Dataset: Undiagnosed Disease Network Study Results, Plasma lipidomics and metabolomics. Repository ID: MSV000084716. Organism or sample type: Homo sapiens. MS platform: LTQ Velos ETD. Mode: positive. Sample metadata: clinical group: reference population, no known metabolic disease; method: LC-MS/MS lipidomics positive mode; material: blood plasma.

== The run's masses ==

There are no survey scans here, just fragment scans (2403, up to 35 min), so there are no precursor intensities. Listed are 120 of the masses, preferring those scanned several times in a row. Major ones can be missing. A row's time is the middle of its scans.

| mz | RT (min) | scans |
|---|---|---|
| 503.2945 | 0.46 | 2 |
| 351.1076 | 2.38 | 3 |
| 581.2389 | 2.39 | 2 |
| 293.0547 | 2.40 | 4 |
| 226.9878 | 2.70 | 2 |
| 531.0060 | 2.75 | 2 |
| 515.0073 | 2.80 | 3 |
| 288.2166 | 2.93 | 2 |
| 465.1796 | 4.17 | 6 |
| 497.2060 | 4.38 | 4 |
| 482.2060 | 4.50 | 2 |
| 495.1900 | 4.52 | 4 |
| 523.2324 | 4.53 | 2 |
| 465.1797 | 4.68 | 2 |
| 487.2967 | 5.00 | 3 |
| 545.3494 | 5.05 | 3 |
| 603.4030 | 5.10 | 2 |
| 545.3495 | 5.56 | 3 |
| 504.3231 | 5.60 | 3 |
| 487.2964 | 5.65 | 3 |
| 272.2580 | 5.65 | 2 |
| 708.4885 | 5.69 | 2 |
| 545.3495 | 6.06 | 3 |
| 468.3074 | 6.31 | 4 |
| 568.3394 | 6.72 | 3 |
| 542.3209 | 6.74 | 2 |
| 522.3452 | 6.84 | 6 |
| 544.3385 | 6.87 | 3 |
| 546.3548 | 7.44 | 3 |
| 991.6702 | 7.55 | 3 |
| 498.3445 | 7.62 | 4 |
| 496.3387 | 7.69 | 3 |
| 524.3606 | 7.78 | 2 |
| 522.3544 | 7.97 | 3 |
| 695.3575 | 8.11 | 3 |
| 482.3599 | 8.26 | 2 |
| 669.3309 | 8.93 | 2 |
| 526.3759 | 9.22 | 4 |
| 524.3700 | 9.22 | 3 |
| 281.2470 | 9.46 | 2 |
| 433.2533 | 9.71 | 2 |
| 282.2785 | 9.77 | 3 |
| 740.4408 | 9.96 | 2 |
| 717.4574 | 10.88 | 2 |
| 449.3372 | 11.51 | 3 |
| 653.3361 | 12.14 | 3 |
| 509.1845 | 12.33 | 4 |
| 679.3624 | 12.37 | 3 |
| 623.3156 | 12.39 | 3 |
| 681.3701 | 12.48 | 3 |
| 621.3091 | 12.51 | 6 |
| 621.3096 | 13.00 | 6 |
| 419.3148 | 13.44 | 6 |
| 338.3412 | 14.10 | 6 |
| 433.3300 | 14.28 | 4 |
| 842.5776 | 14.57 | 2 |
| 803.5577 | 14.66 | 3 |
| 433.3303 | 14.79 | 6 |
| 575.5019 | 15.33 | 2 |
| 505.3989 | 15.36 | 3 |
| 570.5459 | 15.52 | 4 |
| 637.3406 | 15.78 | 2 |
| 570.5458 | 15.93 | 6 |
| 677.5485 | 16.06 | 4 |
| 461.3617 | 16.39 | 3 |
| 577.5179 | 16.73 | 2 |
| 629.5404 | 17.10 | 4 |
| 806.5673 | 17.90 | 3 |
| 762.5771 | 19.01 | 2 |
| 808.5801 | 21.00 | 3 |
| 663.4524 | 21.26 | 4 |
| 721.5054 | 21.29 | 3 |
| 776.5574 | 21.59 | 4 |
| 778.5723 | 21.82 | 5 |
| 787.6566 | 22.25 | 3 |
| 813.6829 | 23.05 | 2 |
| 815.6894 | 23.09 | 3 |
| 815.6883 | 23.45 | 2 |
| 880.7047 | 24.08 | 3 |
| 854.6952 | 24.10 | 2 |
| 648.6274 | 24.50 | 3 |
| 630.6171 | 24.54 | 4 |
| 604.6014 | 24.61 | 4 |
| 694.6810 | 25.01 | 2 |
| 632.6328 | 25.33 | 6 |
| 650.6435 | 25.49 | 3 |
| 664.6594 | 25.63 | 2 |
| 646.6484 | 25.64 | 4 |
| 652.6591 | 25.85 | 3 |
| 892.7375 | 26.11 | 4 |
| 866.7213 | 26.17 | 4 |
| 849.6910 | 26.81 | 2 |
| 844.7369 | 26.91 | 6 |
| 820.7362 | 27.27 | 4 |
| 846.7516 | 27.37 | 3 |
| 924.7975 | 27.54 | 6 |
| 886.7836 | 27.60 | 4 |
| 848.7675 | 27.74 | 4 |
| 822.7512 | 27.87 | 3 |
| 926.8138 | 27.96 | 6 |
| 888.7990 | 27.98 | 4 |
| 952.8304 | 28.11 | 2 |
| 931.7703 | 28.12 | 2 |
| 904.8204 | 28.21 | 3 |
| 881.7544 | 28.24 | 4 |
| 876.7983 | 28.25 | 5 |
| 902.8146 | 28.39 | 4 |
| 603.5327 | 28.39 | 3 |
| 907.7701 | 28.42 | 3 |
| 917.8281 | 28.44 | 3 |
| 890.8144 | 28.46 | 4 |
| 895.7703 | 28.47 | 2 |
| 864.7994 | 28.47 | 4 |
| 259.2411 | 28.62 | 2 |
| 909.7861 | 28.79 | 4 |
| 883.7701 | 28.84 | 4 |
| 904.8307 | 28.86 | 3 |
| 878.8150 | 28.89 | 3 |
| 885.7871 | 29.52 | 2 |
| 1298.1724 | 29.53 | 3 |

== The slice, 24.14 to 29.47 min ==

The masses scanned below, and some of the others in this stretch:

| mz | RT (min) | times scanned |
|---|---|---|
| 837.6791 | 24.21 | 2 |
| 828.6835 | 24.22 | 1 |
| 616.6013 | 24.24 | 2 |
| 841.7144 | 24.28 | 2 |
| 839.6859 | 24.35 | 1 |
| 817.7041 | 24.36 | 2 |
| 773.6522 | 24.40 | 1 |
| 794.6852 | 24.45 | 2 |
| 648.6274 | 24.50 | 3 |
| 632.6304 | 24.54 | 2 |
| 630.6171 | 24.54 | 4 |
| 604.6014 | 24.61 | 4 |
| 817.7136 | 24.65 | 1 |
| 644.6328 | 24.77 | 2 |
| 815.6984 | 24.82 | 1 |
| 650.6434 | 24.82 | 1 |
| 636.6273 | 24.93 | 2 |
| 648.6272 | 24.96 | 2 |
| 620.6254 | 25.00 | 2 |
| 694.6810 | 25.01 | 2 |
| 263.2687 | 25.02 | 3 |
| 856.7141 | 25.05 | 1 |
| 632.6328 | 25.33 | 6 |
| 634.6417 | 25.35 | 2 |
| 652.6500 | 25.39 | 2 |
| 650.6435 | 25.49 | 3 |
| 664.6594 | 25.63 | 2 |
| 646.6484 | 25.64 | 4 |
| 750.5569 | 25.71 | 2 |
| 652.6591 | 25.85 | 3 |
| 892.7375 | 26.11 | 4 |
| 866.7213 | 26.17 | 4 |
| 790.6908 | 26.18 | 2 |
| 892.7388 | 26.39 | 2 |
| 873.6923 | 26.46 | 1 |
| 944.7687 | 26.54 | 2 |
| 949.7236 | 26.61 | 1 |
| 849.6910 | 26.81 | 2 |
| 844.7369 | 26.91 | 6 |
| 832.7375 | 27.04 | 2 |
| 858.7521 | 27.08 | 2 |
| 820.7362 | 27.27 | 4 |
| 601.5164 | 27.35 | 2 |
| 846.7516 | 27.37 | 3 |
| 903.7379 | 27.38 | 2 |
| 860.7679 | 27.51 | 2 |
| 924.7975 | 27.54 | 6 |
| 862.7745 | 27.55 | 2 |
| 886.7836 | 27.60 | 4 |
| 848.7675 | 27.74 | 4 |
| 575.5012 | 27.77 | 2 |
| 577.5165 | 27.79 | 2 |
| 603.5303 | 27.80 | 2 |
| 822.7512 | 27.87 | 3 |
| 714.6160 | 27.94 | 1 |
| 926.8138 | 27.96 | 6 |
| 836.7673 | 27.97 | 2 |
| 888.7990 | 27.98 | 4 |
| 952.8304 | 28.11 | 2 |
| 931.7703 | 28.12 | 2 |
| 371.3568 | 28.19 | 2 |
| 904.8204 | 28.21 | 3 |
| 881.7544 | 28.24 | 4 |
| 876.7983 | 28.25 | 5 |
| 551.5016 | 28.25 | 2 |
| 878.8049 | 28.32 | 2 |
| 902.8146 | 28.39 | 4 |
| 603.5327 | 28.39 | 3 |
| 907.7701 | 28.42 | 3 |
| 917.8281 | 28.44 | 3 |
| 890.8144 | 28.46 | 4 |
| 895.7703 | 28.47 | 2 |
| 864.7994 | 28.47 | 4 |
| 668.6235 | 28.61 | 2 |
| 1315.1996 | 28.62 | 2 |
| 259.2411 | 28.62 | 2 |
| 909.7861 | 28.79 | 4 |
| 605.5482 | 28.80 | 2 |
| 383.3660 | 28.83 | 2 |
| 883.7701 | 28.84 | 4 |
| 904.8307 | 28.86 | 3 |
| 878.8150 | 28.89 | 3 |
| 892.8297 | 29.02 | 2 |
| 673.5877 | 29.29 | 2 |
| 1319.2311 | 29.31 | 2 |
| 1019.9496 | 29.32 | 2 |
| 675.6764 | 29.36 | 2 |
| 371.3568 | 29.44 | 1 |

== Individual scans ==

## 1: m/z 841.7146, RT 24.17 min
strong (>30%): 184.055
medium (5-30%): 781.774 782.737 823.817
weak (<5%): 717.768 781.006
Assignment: Best ion formula, uncertain: C49H98N2O6P+. This scan alone may not settle the call. Some main peaks are unassigned, so the spectrum may be mixed.

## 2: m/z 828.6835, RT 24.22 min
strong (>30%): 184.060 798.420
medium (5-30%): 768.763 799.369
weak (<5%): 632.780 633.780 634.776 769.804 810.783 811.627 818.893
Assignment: C48H95NO7P+; most likely C48H94NO7P as [M+H]+. No structure assigned. This scan alone may not settle the call.
Assigned peaks:
- m/z 184.060 C8H10NO4+

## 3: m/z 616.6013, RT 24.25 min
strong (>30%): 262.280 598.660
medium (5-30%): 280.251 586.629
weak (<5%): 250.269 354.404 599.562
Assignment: Composition C41H78NO2+; not identified further. This scan alone may not settle the call. Some main peaks are unassigned, so the spectrum may be mixed.

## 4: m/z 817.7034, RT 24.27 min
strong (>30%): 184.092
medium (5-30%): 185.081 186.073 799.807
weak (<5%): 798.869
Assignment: Best ion formula, uncertain: C47H96N2O6P+. The selected precursor is its M+2 isotope peak.

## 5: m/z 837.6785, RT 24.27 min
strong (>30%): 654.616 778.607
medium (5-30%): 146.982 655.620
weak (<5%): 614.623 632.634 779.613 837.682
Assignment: Probably SM 42:1;O2, C47H95N2O6P, as [M+Na]+.
Assigned peaks:
- m/z 146.982 C2H5NaO4P+
- m/z 778.607 C44H86NNaO6P+ loss of C3H9N
- m/z 837.682 C47H95N2NaO6P+ precursor

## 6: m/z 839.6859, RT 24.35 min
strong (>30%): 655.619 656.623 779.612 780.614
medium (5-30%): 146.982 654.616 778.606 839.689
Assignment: Best ion formula, uncertain: C47H95N2NaO6P+. The selected precursor is its M+2 isotope peak.

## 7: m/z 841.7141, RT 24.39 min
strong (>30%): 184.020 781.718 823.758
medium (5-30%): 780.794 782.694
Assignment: Best ion formula, uncertain: C49H98N2O6P+. This scan alone may not settle the call.

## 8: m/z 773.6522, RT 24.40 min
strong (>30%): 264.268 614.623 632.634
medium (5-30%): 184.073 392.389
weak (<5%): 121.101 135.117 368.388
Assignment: Composition C44H90N2O6P+; not identified further.
Assigned peaks:
- m/z 184.073 C5H15NO4P+
- m/z 264.268 C18H34N+
- m/z 392.389 C26H50NO+
- m/z 614.623 C42H80NO+
- m/z 632.634 C42H82NO2+ loss of C2H8NO4P

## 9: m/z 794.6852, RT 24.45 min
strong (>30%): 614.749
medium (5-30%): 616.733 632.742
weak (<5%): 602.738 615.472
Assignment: Composition C48H92NO7+; not identified further. This scan alone may not settle the call. Some main peaks are unassigned, so the spectrum may be mixed.

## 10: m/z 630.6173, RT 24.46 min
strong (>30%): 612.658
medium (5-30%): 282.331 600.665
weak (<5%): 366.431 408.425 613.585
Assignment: Reads as inorganic or metal-containing ion.

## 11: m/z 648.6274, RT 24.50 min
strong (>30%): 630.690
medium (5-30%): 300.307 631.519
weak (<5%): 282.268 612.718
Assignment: Composition C42H82NO3+; not identified further. This scan alone may not settle the call. Some main peaks are unassigned, so the spectrum may be mixed.

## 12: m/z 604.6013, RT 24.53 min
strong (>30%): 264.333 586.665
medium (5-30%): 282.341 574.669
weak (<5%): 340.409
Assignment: Best ion formula, uncertain: C40H78NO2+. This scan alone may not settle the call. Some main peaks are unassigned, so the spectrum may be mixed.

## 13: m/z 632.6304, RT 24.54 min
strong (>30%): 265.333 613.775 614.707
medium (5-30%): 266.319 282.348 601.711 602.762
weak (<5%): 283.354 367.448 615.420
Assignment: Reads as inorganic or metal-containing ion.

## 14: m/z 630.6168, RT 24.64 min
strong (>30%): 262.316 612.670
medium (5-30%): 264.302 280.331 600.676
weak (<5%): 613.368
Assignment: Composition C42H80NO2+; not identified further. This scan alone may not settle the call. Some main peaks are unassigned, so the spectrum may be mixed.

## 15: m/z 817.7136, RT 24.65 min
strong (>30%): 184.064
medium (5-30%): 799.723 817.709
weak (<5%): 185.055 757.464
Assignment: Probably SM 42:0;O2, C47H97N2O6P, as [M+H]+. This scan alone may not settle the call.

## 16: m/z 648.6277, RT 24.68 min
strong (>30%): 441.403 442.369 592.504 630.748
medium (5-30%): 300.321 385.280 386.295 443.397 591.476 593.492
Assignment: Best ion formula, uncertain: C42H82NO3+.

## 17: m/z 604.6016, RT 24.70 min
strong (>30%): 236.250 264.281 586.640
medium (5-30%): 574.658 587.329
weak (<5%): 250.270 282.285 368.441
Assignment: Composition C40H78NO2+; not identified further. This scan alone may not settle the call. Some main peaks are unassigned, so the spectrum may be mixed.

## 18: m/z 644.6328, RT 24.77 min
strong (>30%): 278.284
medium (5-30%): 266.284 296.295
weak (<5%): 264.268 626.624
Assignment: Composition C43H82NO2+; not identified further.
Assigned peaks:
- m/z 266.284 C18H36N+
- m/z 278.284 C19H36N+
- m/z 296.295 C19H38NO+

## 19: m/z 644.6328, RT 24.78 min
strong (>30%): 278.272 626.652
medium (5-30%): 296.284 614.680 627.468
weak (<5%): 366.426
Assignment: Composition C43H82NO2+; not identified further. This scan alone may not settle the call. Some main peaks are unassigned, so the spectrum may be mixed.

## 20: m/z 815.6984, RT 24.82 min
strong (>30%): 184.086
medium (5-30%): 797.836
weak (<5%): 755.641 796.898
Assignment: Composition C47H96N2O6P+; not identified further.

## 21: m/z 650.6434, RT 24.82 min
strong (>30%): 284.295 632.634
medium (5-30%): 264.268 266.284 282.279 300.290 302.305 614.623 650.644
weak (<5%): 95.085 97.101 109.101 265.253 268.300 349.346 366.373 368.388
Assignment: Composition C42H84NO3+; not identified further.
Assigned peaks:
- m/z 264.268 C18H34N+
- m/z 266.284 C18H36N+
- m/z 268.300 C18H38N+
- m/z 282.279 C18H36NO+
- m/z 284.295 C18H38NO+
- m/z 300.290 C18H38NO2+
- m/z 302.305 C18H40NO2+
- m/z 368.388 C24H50NO+
- m/z 614.623 C42H80NO+ loss of 2 H2O
- m/z 632.634 C42H82NO2+ loss of H2O
- m/z 650.644 C42H84NO3+ precursor

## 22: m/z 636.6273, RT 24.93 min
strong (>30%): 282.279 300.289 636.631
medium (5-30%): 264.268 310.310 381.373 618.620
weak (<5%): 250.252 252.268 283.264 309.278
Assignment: Probably Cer 41:1;O2, C41H81NO3, as [M+H]+.
Assigned peaks:
- m/z 264.268 C18H34N+
- m/z 282.279 C18H36NO+
- m/z 300.289 C18H38NO2+
- m/z 309.278 C20H37O2+
- m/z 310.310 C20H40NO+
- m/z 381.373 C25H49O2+
- m/z 636.631 C41H82NO3+ precursor

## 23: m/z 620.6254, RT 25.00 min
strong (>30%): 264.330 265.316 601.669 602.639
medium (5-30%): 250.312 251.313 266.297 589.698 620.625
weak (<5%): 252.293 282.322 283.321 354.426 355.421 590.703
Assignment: Reads as inorganic or metal-containing ion. This scan alone may not settle the call.

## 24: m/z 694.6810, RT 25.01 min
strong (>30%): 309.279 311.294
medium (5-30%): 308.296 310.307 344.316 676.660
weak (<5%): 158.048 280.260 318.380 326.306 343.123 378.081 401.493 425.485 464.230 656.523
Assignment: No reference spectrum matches. Candidate ion formulas, none certain: C43H88N3O3+ 0.58. The first would be C43H87N3O3 as [M+H]+. If C43H88N3O3+: assigned product ions: 344.316 C20H42NO3+, 326.306 C20H40NO2+, 311.294 C20H39O2+, 309.279 C20H37O2+, 308.296 C20H38NO+.

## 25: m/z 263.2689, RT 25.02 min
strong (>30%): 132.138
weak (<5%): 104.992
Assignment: Best ion formula, uncertain: C14H35N2O2+.
Assigned peaks:
- m/z 132.138 C7H18NO+ loss of C7H17NO

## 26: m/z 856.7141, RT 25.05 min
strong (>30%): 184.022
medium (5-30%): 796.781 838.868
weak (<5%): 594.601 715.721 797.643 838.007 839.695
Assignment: Best ion formula, uncertain: C50H99NO7P+. This scan alone may not settle the call.

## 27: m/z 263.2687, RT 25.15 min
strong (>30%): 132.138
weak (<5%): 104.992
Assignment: Best ion formula, uncertain: C14H35N2O2+.
Assigned peaks:
- m/z 132.138 C7H18NO+ loss of C7H17NO

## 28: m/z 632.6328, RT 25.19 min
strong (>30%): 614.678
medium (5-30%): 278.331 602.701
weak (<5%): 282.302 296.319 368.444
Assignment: Composition C42H82NO2+; not identified further. This scan alone may not settle the call. Some main peaks are unassigned, so the spectrum may be mixed.

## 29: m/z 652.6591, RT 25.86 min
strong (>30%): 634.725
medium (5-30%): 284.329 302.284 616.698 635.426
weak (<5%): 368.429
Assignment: Best ion formula, uncertain: C42H86NO3+. Some main peaks are unassigned, so the spectrum may be mixed.

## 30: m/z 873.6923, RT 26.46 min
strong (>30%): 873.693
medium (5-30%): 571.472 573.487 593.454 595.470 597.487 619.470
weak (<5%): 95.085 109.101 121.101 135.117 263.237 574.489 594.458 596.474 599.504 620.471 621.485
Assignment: C55H94NaO6+; most likely C55H94O6 as [M+Na]+. No structure assigned. Likely class: Glycerolipids.
Assigned peaks:
- m/z 95.085 C7H11+
- m/z 109.101 C8H13+
- m/z 121.101 C9H13+
- m/z 135.117 C10H15+
- m/z 263.237 C18H31O+
- m/z 571.472 C37H63O4+
- m/z 597.487 C39H65O4+
- m/z 599.504 C39H67O4+
- m/z 873.693 C55H94NaO6+ precursor

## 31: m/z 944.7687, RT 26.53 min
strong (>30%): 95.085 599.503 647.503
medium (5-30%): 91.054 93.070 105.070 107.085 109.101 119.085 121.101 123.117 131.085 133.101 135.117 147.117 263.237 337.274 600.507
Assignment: Lipid: TG 58:10 (C61H98O6, [M+NH4]+).
Assigned peaks:
- m/z 91.054 C7H7+
- m/z 93.070 C7H9+
- m/z 95.085 C7H11+
- m/z 105.070 C8H9+
- m/z 107.085 C8H11+
- m/z 109.101 C8H13+
- m/z 119.085 C9H11+
- m/z 121.101 C9H13+
- m/z 123.117 C9H15+
- m/z 131.085 C10H11+
- m/z 133.101 C10H13+
- m/z 135.117 C10H15+
- m/z 147.117 C11H15+
- m/z 263.237 C18H31O+
- m/z 337.274 C21H37O3+
- m/z 599.503 C39H67O4+
- m/z 647.503 C43H67O4+

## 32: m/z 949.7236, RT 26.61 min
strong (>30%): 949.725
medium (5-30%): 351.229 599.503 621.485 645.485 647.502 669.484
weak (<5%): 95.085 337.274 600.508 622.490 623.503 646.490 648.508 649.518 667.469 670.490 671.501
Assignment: Appears at about the same time as scan 31, and the two masses fit one molecule, C61H98O6, as [M+NH4]+ there and [M+Na]+ here. The ion is then C61H98NaO6+.
Assigned peaks:
- m/z 95.085 C7H11+
- m/z 337.274 C21H37O3+
- m/z 351.229 C22H32NaO2+
- m/z 599.503 C39H67O4+
- m/z 623.503 C41H67O4+
- m/z 949.725 C61H98NaO6+ precursor

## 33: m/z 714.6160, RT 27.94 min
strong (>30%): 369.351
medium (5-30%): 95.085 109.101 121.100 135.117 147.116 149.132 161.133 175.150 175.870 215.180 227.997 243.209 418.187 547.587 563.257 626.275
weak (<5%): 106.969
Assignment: cholesteryl ester; CE 22:6; C49H76O2; [M+NH4]+.
Assigned peaks:
- m/z 95.085 C7H11+
- m/z 109.101 C8H13+
- m/z 135.117 C10H15+
- m/z 147.116 C11H15+
- m/z 149.132 C11H17+
- m/z 161.133 C12H17+
- m/z 215.180 C16H23+
- m/z 369.351 C27H45+

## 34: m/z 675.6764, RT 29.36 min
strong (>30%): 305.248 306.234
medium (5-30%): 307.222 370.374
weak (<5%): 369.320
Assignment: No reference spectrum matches. Candidate ion formulas, none certain: C44H87N2O2+ 0.43.

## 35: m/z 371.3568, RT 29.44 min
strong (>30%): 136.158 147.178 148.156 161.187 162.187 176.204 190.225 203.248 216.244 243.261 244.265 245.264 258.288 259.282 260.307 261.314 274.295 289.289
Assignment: Best ion formula, uncertain: C27H45+. The selected precursor is its M+2 isotope peak.

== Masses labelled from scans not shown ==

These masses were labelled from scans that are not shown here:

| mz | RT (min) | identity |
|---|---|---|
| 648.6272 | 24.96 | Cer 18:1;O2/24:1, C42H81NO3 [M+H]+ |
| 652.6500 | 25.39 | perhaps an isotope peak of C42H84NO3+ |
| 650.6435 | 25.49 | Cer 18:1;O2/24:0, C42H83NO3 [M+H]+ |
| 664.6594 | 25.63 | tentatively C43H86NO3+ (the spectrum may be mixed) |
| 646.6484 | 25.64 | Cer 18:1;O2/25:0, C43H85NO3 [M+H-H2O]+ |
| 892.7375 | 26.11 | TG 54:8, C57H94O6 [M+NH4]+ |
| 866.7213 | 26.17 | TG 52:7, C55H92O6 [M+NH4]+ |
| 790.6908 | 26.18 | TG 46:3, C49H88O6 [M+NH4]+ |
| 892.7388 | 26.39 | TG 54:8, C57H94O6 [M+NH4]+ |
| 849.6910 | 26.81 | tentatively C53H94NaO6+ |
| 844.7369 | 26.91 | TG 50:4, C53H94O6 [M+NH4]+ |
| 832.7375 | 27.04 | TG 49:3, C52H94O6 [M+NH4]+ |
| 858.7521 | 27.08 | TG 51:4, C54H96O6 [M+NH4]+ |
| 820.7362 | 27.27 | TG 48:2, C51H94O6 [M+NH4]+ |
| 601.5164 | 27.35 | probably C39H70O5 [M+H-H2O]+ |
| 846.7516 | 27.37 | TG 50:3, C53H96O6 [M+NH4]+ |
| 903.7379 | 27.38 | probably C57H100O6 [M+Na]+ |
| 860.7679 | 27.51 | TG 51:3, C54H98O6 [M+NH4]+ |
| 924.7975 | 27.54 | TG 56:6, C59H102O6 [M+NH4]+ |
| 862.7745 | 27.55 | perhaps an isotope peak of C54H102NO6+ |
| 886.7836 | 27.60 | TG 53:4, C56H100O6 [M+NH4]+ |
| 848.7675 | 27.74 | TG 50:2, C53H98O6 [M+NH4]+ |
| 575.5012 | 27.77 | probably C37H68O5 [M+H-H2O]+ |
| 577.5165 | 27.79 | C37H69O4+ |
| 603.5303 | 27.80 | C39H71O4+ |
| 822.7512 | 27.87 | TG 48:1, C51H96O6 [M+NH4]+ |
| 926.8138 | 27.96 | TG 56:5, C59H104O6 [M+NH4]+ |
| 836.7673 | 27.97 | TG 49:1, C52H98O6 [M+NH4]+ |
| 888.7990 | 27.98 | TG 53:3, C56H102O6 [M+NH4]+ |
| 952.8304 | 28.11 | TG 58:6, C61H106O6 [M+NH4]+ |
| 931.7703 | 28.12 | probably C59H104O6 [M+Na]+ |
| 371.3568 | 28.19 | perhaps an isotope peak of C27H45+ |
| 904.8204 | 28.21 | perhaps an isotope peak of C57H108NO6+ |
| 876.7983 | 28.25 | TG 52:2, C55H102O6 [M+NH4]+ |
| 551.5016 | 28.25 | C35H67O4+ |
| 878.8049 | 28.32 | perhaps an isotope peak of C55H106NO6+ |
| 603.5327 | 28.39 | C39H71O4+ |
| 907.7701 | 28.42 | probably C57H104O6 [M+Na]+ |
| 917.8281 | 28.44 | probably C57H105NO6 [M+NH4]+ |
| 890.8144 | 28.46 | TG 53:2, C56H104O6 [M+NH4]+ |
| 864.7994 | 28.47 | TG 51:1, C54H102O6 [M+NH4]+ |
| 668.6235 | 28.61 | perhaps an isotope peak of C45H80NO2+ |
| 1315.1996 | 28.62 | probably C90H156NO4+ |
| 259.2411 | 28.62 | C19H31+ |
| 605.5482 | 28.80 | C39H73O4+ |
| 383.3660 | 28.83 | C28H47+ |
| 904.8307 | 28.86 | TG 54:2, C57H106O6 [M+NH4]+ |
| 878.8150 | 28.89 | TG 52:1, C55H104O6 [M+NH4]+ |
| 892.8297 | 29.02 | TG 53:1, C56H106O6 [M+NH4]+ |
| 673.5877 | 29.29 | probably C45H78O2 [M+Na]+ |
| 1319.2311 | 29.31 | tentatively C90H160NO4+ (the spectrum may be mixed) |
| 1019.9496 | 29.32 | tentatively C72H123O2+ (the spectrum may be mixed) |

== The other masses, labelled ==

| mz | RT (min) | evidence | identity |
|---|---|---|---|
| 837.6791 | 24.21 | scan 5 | likely SM 42:1;O2, C47H95N2O6P [M+Na]+ |
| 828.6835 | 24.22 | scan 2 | probably C48H94NO7P [M+H]+ |
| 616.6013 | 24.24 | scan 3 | probably C41H78NO2+ (the spectrum may be mixed) |
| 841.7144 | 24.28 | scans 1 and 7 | tentatively C49H98N2O6P+ (the spectrum may be mixed) |
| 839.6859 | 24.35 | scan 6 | perhaps an isotope peak of C47H95N2NaO6P+ |
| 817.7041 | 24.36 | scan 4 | perhaps an isotope peak of C47H96N2O6P+ |
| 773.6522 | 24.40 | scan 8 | C44H90N2O6P+ |
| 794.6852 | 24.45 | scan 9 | probably C48H92NO7+ (the spectrum may be mixed) |
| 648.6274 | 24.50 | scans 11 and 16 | probably C42H82NO3+ (the spectrum may be mixed) |
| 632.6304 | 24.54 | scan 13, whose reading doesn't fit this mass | unassigned |
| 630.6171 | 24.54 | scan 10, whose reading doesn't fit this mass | unassigned |
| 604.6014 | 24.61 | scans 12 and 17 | tentatively C40H78NO2+ (the spectrum may be mixed) |
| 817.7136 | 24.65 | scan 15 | likely SM 42:0;O2, C47H97N2O6P [M+H]+ |
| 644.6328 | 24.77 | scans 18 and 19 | C43H82NO2+ |
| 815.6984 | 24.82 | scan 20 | C47H96N2O6P+ |
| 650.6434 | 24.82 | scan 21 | C42H84NO3+ |
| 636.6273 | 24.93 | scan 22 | likely Cer 41:1;O2, C41H81NO3 [M+H]+ |
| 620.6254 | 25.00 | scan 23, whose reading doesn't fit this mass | unassigned |
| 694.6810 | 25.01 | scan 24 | unassigned |
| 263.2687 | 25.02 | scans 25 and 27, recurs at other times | tentatively C14H35N2O2+ (perhaps background, or a peak's tail) |
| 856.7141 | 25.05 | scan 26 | tentatively C50H99NO7P+ |
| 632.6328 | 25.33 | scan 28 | probably C42H82NO2+ (the spectrum may be mixed) |
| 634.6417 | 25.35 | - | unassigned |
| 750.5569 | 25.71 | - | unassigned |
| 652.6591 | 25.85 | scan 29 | tentatively C42H86NO3+ (the spectrum may be mixed) |
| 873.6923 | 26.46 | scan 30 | probably C55H94O6 [M+Na]+ |
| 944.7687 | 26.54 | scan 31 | TG 58:10, C61H98O6 [M+NH4]+ |
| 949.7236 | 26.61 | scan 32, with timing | probably [M+Na]+ of the molecule that gives 944.7687 (TG 58:10) |
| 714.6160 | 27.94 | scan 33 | CE 22:6, C49H76O2 [M+NH4]+ |
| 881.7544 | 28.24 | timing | probably [M+Na]+ of the molecule that gives 876.7983 (TG 52:2) |
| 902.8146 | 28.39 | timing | probably [M+NH4]+ of the molecule that gives 907.7701 (C57H104O6) |
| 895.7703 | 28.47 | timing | probably [M+Na]+ of the molecule that gives 890.8144 (TG 53:2) |
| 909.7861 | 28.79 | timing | probably [M+Na]+ of the molecule that gives 904.8307 (TG 54:2) |
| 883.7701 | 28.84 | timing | probably [M+Na]+ of the molecule that gives 878.8150 (TG 52:1) |
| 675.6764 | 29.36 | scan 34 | unassigned |
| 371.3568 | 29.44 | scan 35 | perhaps an isotope peak of C27H45+ |

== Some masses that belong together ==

- At 26.54 min, 2 masses probably come from one molecule, TG 58:10 (C61H98O6): 944.7687 [M+NH4]+ and 949.7236 [M+Na]+.
- At 28.25 min, 2 masses probably come from one molecule, TG 52:2 (C55H102O6): 876.7983 [M+NH4]+ and 881.7544 [M+Na]+.
- At 28.42 min, 2 masses probably come from one molecule, C57H104O6: 907.7701 [M+Na]+ and 902.8146 [M+NH4]+.
- At 28.46 min, 2 masses probably come from one molecule, TG 53:2 (C56H104O6): 890.8144 [M+NH4]+ and 895.7703 [M+Na]+.
- At 28.86 min, 2 masses probably come from one molecule, TG 54:2 (C57H106O6): 904.8307 [M+NH4]+ and 909.7861 [M+Na]+.
- At 28.89 min, 2 masses probably come from one molecule, TG 52:1 (C55H104O6): 878.8150 [M+NH4]+ and 883.7701 [M+Na]+.